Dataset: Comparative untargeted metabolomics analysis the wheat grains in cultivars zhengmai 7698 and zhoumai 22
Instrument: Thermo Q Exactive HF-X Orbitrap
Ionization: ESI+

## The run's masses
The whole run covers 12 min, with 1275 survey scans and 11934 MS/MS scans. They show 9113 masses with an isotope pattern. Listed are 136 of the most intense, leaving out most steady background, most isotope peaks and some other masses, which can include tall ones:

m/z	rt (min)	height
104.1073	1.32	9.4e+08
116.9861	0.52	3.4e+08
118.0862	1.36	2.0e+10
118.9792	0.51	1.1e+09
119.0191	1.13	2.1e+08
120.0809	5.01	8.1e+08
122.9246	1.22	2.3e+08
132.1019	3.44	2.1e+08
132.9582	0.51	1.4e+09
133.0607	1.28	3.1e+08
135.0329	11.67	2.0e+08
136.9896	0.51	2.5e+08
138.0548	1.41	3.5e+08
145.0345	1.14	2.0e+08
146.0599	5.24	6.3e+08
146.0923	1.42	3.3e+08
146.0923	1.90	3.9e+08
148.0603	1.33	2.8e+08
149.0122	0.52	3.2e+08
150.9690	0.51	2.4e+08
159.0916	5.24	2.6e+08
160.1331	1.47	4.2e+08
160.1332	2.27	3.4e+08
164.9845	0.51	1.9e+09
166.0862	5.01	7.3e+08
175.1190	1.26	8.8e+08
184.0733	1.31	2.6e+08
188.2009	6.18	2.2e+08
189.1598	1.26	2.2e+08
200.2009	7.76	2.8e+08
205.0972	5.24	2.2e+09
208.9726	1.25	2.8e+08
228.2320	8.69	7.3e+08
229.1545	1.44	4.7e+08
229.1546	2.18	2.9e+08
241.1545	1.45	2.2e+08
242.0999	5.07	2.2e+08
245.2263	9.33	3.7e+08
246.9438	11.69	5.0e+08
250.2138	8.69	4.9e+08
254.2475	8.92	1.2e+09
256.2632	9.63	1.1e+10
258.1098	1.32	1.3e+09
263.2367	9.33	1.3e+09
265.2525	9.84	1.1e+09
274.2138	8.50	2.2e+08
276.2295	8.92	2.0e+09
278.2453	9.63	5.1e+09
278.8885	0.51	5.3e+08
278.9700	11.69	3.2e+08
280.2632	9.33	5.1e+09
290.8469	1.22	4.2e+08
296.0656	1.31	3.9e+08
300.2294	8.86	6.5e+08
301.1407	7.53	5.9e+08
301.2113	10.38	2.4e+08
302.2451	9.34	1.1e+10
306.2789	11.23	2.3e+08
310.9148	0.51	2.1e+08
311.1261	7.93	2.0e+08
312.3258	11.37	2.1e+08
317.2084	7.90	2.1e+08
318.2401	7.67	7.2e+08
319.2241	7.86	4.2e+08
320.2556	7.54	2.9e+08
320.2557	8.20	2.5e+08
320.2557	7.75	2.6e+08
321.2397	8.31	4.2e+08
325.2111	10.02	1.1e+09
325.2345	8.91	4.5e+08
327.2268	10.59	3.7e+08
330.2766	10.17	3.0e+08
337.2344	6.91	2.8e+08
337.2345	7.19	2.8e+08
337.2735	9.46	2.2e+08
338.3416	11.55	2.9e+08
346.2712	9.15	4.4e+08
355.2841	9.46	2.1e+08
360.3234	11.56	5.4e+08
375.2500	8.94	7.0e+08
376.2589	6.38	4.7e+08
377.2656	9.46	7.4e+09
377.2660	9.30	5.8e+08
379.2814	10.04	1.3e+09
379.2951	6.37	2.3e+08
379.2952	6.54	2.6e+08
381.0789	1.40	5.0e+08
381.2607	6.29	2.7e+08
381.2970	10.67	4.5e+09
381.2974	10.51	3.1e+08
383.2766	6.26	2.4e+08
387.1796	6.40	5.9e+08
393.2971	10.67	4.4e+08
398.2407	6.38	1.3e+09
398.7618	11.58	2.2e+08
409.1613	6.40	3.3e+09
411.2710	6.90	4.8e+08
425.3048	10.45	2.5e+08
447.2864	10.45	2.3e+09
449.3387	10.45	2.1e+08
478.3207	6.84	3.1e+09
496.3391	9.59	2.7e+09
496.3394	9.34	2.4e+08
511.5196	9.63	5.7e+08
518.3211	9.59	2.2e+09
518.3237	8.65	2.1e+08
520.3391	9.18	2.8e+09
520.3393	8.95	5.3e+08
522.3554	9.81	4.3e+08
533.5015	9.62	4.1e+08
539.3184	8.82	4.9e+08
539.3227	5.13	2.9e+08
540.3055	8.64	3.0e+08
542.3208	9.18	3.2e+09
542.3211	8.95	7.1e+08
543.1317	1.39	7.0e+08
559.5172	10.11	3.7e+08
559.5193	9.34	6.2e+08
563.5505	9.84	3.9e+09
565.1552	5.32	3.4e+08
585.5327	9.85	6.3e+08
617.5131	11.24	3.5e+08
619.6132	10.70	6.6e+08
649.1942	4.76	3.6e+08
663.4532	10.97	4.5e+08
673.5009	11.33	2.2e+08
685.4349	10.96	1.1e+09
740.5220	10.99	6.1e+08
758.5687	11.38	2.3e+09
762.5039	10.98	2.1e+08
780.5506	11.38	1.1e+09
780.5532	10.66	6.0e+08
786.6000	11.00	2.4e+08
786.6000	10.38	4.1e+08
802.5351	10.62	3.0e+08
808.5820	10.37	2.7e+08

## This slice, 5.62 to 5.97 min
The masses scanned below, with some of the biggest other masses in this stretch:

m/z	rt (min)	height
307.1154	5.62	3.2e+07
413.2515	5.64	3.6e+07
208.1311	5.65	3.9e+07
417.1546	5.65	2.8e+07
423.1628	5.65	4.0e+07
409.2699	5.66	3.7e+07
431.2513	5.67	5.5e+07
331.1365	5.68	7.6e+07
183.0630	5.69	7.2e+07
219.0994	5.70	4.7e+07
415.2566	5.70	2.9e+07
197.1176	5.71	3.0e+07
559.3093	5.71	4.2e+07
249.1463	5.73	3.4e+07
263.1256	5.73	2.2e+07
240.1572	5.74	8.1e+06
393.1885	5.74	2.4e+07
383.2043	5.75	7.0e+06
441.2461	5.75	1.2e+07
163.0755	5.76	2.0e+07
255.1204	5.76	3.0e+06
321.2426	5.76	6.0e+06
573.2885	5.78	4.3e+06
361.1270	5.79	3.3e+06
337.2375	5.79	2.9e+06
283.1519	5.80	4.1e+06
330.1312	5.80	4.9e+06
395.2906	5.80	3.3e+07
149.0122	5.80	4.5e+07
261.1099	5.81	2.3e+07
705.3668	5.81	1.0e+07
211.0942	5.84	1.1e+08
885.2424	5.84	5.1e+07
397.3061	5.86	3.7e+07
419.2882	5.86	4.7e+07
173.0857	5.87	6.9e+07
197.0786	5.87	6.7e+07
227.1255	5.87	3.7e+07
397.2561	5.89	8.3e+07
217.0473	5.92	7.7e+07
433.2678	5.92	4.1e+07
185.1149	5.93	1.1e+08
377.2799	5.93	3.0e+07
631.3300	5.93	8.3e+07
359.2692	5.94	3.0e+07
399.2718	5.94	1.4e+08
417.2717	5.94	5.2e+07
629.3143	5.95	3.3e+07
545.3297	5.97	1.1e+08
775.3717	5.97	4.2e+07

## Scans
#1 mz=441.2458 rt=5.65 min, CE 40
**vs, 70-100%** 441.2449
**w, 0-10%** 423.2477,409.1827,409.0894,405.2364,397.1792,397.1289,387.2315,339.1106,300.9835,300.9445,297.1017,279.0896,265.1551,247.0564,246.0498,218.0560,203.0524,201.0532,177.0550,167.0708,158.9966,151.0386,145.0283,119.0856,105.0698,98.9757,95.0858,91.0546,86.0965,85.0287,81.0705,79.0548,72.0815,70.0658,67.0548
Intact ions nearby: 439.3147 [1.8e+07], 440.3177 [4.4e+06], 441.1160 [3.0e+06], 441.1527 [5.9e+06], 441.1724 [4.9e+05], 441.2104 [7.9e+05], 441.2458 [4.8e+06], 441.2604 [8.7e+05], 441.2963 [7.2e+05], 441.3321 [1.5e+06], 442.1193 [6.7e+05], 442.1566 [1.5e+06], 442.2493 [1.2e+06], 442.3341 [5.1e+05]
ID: By mass alone: 119.0856 C9H11+, 105.0698 C8H9+, 95.0858 C7H11+, 91.0546 C7H7+, 86.0965 C5H12N+, 85.0287 C4H5O2+, 81.0705 C6H9+, 79.0548 C6H7+, 72.0815 C4H10N+, 70.0658 C4H8N+, 67.0548 C5H7+. No formula scored well. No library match. The spectrum may be mixed.

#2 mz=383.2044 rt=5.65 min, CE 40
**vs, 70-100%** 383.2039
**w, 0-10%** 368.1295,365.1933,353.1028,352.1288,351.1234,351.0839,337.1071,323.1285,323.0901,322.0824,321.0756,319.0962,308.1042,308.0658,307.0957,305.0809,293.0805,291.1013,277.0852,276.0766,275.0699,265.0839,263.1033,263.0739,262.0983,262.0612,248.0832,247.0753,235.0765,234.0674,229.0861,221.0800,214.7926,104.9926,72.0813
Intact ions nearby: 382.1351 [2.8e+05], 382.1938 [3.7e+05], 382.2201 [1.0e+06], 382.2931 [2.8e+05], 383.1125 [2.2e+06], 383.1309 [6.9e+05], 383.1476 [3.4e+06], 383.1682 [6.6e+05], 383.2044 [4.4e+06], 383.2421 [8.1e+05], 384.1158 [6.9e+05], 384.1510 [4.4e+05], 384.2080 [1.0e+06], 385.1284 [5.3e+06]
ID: Best ion formula, uncertain: C18H32NaO7+. This ion alone may not settle the call. The spectrum may be mixed.

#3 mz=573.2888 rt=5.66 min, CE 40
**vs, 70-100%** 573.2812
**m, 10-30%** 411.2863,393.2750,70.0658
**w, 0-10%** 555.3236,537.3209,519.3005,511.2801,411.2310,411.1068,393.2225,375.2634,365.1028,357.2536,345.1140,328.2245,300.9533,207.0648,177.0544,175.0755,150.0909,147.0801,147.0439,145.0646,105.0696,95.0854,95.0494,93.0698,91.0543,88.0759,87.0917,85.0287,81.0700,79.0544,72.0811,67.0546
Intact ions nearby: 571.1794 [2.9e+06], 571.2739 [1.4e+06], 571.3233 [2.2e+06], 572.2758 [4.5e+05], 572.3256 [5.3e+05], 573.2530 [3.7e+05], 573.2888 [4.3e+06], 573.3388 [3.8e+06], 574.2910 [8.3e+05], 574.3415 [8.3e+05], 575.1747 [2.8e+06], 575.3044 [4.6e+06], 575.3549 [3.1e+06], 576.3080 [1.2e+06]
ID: By mass alone: 105.0696 C8H9+, 95.0854 C7H11+, 95.0494 C6H7O+, 93.0698 C7H9+, 91.0543 C7H7+, 88.0759 C4H10NO+, 87.0917 C4H11N2+, 85.0287 C4H5O2+, 81.0700 C6H9+, 79.0544 C6H7+, 72.0811 C4H10N+, 70.0658 C4H8N+, 67.0546 C5H7+. Tentative formulas, best first: C22H46N4O11P+, score 0.42. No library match.

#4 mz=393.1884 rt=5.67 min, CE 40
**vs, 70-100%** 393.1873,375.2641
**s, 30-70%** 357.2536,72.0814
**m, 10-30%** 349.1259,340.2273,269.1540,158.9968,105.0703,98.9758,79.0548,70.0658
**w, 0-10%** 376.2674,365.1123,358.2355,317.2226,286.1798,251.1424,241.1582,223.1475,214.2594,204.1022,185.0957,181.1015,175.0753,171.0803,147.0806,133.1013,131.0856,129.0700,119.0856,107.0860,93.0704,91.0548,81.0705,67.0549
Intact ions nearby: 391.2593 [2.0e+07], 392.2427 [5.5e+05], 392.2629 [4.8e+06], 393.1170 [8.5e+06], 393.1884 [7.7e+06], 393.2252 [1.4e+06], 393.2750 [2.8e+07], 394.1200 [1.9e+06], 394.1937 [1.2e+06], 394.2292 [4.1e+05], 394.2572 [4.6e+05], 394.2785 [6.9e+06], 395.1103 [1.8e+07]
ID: By mass alone: 133.1013 C10H13+, 131.0856 C10H11+, 129.0700 C10H9+, 119.0856 C9H11+, 107.0860 C8H11+, 105.0703 C8H9+, 93.0704 C7H9+, 91.0548 C7H7+, 81.0705 C6H9+, 79.0548 C6H7+, 72.0814 C4H10N+, 70.0658 C4H8N+, 67.0549 C5H7+. No formula scored well. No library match. The spectrum may be mixed.

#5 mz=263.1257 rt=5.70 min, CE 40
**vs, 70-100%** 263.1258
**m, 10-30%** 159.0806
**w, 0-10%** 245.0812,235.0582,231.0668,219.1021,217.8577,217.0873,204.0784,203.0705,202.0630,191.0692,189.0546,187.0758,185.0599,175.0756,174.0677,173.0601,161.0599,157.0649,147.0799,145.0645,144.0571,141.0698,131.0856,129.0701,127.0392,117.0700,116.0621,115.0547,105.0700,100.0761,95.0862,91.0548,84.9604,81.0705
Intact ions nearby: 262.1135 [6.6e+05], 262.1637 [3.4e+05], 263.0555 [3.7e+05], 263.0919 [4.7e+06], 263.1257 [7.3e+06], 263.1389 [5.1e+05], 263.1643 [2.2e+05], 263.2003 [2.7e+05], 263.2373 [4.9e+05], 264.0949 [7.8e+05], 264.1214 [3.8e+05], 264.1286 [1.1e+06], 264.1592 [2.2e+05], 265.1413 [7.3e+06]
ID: By mass alone: 127.0392 C6H7O3+, 105.0700 C8H9+, 100.0761 C5H10NO+, 95.0862 C7H11+, 91.0548 C7H7+, 81.0705 C6H9+. No formula scored well. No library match.

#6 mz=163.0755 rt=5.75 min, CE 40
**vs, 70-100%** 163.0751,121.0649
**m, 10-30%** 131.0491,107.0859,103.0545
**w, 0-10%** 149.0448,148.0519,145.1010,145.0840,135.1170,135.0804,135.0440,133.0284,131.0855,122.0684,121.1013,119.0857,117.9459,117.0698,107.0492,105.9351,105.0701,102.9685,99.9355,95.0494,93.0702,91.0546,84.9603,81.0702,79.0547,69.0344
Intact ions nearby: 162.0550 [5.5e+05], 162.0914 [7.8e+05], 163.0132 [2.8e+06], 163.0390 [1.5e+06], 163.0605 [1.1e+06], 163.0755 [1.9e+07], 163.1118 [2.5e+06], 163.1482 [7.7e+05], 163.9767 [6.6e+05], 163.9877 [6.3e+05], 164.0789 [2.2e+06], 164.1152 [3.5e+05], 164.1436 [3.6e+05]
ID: Composition C10H11O2+; not identified further.
Peaks:
  79.0547 C6H7+ (C4H4O2 lost)
  93.0702 C7H9+ (C3H2O2 lost)
  103.0545 C8H7+ (C2H4O2 lost)
  105.0701 C8H9+ (C2H2O2 lost)
  107.0492 C7H7O+ (C3H4O lost)
  107.0859 C8H11+ (C2O2 lost)
  121.0649 C8H9O+ (C2H2O lost)
  131.0491 C9H7O+ (CH4O lost)
  133.0284 C8H5O2+ (C2H6 lost)
  135.0440 C8H7O2+ (C2H4 lost)
  135.0804 C9H11O+ (CO lost)
  163.0751 precursor

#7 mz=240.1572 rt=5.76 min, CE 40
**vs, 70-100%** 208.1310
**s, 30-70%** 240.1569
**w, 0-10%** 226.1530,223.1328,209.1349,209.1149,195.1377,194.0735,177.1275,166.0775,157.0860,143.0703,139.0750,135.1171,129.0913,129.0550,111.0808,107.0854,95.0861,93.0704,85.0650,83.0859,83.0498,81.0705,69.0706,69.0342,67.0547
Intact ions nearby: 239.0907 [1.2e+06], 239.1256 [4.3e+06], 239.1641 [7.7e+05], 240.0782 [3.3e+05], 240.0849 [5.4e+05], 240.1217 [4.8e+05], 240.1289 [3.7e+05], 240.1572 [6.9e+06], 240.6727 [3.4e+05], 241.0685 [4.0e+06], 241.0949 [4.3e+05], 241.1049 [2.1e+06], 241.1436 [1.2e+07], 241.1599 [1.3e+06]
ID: Composition C11H23NNaO3+; not identified further. This ion alone may not settle the call.
Peaks:
  69.0342 C4H5O+
  69.0706 C5H9+
  81.0705 C6H9+
  93.0704 C7H9+
  95.0861 C7H11+
  111.0808 C7H11O+
  129.0550 C6H9O3+
  157.0860 C8H13O3+
  208.1310 C10H19NNaO2+ (CH4O lost)
  209.1149 C10H18NaO3+ (CH5N lost)
  240.1569 precursor

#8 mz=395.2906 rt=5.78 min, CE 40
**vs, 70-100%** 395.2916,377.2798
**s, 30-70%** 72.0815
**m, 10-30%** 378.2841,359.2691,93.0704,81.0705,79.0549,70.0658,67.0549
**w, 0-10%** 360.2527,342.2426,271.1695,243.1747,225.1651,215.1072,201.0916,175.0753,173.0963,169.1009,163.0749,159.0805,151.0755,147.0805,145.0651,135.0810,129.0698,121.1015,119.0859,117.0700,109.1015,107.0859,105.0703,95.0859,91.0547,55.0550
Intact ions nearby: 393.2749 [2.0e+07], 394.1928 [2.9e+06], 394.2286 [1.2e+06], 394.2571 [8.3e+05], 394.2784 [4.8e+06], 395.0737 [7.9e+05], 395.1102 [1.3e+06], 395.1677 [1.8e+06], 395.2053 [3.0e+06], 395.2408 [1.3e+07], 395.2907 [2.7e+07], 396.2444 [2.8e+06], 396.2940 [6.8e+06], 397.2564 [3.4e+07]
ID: Composition C22H39N2O4+; not identified further.
Peaks:
  55.0550 C4H7+
  67.0549 C5H7+
  70.0658 C4H8N+
  72.0815 C4H10N+
  79.0549 C6H7+
  81.0705 C6H9+
  91.0547 C7H7+
  93.0704 C7H9+
  95.0859 C7H11+
  105.0703 C8H9+
  107.0859 C8H11+
  109.1015 C8H13+
  117.0700 C9H9+
  121.1015 C9H13+
  145.0651 C10H9O+
  147.0805 C10H11O+
  151.0755 C9H11O2+
  159.0805 C11H11O+
  163.0749 C10H11O2+
  169.1009 C13H13+
  173.0963 C12H13O+
  175.0753 C11H11O2+
  201.0916 C13H13O2+
  342.2426 C22H32NO2+ (2 H2O + NH3 lost)
  359.2691 C22H35N2O2+ (2 H2O lost)
  377.2798 C22H37N2O3+ (H2O lost)
  395.2916 precursor

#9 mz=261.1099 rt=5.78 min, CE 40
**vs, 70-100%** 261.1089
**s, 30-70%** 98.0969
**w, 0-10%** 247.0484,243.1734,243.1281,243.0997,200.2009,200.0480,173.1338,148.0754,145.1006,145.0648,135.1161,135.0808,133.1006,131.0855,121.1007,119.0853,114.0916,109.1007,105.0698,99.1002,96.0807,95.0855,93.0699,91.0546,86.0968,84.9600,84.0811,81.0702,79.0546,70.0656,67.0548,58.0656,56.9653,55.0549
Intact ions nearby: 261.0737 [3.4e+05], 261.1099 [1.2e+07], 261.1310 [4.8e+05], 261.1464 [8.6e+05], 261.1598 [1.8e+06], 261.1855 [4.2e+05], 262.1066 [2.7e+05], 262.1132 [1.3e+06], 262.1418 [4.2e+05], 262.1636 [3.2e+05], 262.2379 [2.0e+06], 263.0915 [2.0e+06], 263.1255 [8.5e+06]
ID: Composition C13H18NaO4+; not identified further. This ion alone may not settle the call.

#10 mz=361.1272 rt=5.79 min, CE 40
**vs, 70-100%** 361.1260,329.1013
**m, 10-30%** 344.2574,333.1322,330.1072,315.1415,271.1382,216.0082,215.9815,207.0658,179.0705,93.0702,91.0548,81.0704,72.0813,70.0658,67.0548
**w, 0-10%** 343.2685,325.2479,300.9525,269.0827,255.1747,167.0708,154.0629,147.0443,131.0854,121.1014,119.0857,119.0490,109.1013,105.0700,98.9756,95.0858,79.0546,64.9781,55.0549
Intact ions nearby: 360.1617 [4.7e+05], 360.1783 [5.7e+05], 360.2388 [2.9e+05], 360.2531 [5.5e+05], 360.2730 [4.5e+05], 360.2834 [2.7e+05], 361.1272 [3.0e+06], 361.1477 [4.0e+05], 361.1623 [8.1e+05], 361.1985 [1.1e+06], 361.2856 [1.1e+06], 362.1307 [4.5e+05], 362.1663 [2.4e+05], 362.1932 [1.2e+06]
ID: Neutral losses: CH4O to 329.1013. By mass alone: 131.0854 C10H11+, 121.1014 C9H13+, 119.0857 C9H11+, 109.1013 C8H13+, 105.0700 C8H9+, 95.0858 C7H11+, 93.0702 C7H9+, 91.0548 C7H7+, 81.0704 C6H9+, 79.0546 C6H7+, 72.0813 C4H10N+, 70.0658 C4H8N+, 67.0548 C5H7+, 55.0549 C4H7+. Tentative formulas, best first: C13H22N4O6P+, score 0.13. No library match. The spectrum may be mixed.

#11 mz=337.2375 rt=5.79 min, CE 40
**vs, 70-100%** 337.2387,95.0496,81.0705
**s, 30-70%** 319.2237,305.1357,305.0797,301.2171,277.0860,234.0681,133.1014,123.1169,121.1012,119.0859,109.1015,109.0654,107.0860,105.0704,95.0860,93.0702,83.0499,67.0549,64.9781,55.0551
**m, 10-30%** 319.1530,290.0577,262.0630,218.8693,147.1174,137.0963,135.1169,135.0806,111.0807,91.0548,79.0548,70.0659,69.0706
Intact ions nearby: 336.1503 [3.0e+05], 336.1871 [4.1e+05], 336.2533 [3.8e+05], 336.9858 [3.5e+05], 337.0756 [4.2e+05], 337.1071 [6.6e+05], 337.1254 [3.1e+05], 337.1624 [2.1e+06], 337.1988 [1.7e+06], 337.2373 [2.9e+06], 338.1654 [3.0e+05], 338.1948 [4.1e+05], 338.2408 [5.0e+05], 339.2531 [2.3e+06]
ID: Neutral losses: 2 H2O to 301.2171. By mass alone: 147.1174 C11H15+, 137.0963 C9H13O+, 135.1169 C10H15+, 135.0806 C9H11O+, 133.1014 C10H13+, 123.1169 C9H15+, 121.1012 C9H13+, 119.0859 C9H11+, 111.0807 C7H11O+, 109.1015 C8H13+, 109.0654 C7H9O+, 107.0860 C8H11+, 105.0704 C8H9+, 95.0860 C7H11+, 95.0496 C6H7O+, 93.0702 C7H9+, 91.0548 C7H7+, 83.0499 C5H7O+, 81.0705 C6H9+, 79.0548 C6H7+, 70.0659 C4H8N+, 69.0706 C5H9+, 67.0549 C5H7+. No formula scored well. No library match. The spectrum may be mixed.

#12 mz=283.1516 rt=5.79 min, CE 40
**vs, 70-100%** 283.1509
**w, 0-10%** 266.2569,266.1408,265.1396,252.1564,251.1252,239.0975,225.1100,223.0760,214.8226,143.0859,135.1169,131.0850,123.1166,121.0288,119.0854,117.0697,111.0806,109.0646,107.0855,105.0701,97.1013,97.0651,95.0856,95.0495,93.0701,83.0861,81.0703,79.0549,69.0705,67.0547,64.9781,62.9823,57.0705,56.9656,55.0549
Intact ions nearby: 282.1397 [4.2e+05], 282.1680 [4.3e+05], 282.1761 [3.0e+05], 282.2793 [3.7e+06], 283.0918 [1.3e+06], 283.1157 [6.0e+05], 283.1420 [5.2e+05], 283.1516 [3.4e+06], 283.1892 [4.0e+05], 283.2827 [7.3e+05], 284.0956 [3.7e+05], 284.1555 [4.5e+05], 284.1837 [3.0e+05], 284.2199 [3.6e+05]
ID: C13H24NaO5+; most likely C13H24O5 as [M+Na]+. No structure assigned. This scan alone may not settle the call. The spectrum may be mixed.
Peaks:
  55.0549 C4H7+
  57.0705 C4H9+
  67.0547 C5H7+
  69.0705 C5H9+
  79.0549 C6H7+
  81.0703 C6H9+
  83.0861 C6H11+
  93.0701 C7H9+
  95.0495 C6H7O+
  95.0856 C7H11+
  97.0651 C6H9O+
  97.1013 C7H13+
  105.0701 C8H9+
  107.0855 C8H11+
  109.0646 C7H9O+
  111.0806 C7H11O+
  117.0697 C9H9+
  119.0854 C9H11+
  121.0288 C7H5O2+
  123.1166 C9H15+
  131.0850 C10H11+
  135.1169 C10H15+
  143.0859 C11H11+
  225.1100 C10H18NaO4+ (C3H6O lost)
  251.1252 C12H20NaO4+ (CH4O lost)
  283.1509 precursor

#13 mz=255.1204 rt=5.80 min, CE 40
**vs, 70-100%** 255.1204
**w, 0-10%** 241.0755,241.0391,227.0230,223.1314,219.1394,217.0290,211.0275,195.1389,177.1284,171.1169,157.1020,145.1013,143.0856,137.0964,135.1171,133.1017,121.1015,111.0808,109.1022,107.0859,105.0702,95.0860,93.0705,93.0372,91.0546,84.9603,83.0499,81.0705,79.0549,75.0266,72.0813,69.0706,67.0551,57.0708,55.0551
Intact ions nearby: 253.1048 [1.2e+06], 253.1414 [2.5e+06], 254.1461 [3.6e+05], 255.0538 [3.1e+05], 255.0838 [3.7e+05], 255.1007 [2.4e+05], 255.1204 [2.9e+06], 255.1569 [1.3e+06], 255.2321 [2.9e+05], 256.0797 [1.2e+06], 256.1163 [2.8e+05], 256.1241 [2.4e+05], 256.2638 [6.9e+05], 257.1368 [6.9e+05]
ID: Composition C11H20NaO5+; not identified further. This ion alone may not settle the call.

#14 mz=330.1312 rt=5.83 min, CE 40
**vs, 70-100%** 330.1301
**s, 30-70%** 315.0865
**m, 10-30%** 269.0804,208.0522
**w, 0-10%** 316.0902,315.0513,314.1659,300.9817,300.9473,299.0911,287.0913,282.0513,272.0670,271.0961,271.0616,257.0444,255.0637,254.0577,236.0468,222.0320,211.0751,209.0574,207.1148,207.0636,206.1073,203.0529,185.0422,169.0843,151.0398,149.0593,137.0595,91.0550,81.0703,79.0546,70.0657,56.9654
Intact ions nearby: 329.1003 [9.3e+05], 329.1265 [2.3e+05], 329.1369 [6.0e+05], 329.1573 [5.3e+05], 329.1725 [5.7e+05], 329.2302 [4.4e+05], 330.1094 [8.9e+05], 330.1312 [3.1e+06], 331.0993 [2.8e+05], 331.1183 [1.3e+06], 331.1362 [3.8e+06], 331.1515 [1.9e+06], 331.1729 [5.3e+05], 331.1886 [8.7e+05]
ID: Neutral losses: CH5N to 299.0911. By mass alone: 91.0550 C7H7+, 79.0546 C6H7+, 70.0657 C4H8N+. No formula scored well. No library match.

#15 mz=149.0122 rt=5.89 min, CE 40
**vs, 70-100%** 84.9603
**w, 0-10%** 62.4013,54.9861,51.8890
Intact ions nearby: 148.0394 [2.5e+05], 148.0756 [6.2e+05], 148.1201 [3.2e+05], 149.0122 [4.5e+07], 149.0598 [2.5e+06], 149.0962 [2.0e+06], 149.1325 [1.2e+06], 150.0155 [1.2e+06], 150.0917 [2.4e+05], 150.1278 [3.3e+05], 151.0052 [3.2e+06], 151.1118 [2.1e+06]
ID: Reads as calcium adduct ion (CaC3H9O4+). This scan alone may not settle the call.

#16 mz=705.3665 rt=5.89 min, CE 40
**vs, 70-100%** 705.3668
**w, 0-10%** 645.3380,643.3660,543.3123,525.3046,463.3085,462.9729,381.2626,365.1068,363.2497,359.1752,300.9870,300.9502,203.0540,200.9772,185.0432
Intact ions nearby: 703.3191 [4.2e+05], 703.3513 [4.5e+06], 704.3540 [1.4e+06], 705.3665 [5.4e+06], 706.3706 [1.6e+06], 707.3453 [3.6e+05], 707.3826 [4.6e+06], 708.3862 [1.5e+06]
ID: Neutral losses: C6H12O6 to 525.3046, C12H20O10 to 381.2626. No formula scored well. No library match.

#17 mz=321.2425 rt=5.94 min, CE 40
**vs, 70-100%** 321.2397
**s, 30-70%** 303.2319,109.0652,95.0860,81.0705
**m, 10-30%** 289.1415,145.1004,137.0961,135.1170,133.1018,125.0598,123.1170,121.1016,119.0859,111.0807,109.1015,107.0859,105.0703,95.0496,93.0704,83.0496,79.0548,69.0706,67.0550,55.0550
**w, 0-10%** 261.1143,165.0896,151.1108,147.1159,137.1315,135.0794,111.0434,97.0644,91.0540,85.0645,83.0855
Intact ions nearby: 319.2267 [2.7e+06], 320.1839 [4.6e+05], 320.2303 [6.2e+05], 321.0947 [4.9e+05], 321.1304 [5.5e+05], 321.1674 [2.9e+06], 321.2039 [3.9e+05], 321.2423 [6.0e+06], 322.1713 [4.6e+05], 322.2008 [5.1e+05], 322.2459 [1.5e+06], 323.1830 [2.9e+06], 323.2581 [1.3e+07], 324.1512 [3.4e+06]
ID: C20H33O3+; most likely C20H32O3 as [M+H]+. No structure assigned.
Peaks:
  55.0550 C4H7+
  67.0550 C5H7+
  69.0706 C5H9+
  79.0548 C6H7+
  81.0705 C6H9+
  83.0496 C5H7O+
  83.0855 C6H11+
  85.0645 C5H9O+
  91.0540 C7H7+
  93.0704 C7H9+
  95.0496 C6H7O+
  95.0860 C7H11+
  97.0644 C6H9O+
  105.0703 C8H9+
  107.0859 C8H11+
  109.0652 C7H9O+
  109.1015 C8H13+
  111.0807 C7H11O+
  119.0859 C9H11+
  121.1016 C9H13+
  123.1170 C9H15+
  125.0598 C7H9O2+
  133.1018 C10H13+
  135.1170 C10H15+
  137.0961 C9H13O+
  303.2319 C20H31O2+ (H2O lost)
  321.2397 precursor

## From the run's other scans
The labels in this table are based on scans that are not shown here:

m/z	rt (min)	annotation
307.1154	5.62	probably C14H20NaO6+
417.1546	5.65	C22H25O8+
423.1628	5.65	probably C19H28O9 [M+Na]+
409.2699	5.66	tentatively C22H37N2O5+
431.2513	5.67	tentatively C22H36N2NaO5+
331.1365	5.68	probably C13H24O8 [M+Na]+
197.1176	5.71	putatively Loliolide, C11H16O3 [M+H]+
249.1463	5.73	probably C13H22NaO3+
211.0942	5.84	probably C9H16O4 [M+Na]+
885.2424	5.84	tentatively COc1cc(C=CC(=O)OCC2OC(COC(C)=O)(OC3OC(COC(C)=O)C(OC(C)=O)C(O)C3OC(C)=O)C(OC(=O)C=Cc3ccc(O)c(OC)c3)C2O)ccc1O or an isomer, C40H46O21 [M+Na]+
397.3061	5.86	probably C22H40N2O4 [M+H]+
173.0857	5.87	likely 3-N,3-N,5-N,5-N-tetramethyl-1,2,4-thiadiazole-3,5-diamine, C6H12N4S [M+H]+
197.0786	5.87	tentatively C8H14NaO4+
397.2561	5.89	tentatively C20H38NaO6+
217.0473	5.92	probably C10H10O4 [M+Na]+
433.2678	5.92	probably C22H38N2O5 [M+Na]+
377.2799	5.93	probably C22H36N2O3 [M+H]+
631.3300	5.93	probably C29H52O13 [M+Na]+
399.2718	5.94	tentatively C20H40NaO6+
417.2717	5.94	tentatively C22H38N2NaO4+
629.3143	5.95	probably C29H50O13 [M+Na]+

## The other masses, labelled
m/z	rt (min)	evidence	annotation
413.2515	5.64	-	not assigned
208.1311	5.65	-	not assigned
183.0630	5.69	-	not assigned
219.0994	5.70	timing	probably [M+Na]+ of the molecule that gives 197.1176 (putatively Loliolide)
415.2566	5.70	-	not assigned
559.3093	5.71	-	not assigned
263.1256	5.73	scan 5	not assigned
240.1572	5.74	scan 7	probably C11H23NNaO3+
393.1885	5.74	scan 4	not assigned
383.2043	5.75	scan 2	tentatively C18H32NaO7+ (the spectrum may be mixed)
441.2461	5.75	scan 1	not assigned
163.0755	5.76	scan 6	C10H11O2+
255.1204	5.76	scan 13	probably C11H20NaO5+
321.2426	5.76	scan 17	probably C20H32O3 [M+H]+
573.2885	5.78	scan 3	not assigned
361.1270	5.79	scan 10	not assigned
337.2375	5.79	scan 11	not assigned
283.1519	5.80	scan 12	probably C13H24O5 [M+Na]+ (the spectrum may be mixed)
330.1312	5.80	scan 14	not assigned
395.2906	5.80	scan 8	C22H39N2O4+
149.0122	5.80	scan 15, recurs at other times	probably a calcium adduct ion (perhaps background, or a peak's tail)
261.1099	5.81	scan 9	probably C13H18NaO4+
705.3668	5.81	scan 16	not assigned
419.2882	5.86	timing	probably [M+Na]+ of the molecule that gives 397.3061 (C22H40N2O4)
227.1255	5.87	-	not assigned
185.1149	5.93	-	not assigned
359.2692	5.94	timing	probably [M+H-H2O]+ of the molecule that gives 377.2799 (C22H36N2O3)
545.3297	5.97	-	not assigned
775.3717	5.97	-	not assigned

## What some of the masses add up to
- At 5.71 min, 2 masses probably come from one molecule, putatively Loliolide (C11H16O3): 197.1176 [M+H]+ and 219.0994 [M+Na]+.
- At 5.86 min, 2 masses probably come from one molecule, C22H40N2O4: 397.3061 [M+H]+ and 419.2882 [M+Na]+.
- At 5.93 min, 2 masses probably come from one molecule, C22H36N2O3: 377.2799 [M+H]+ and 359.2692 [M+H-H2O]+.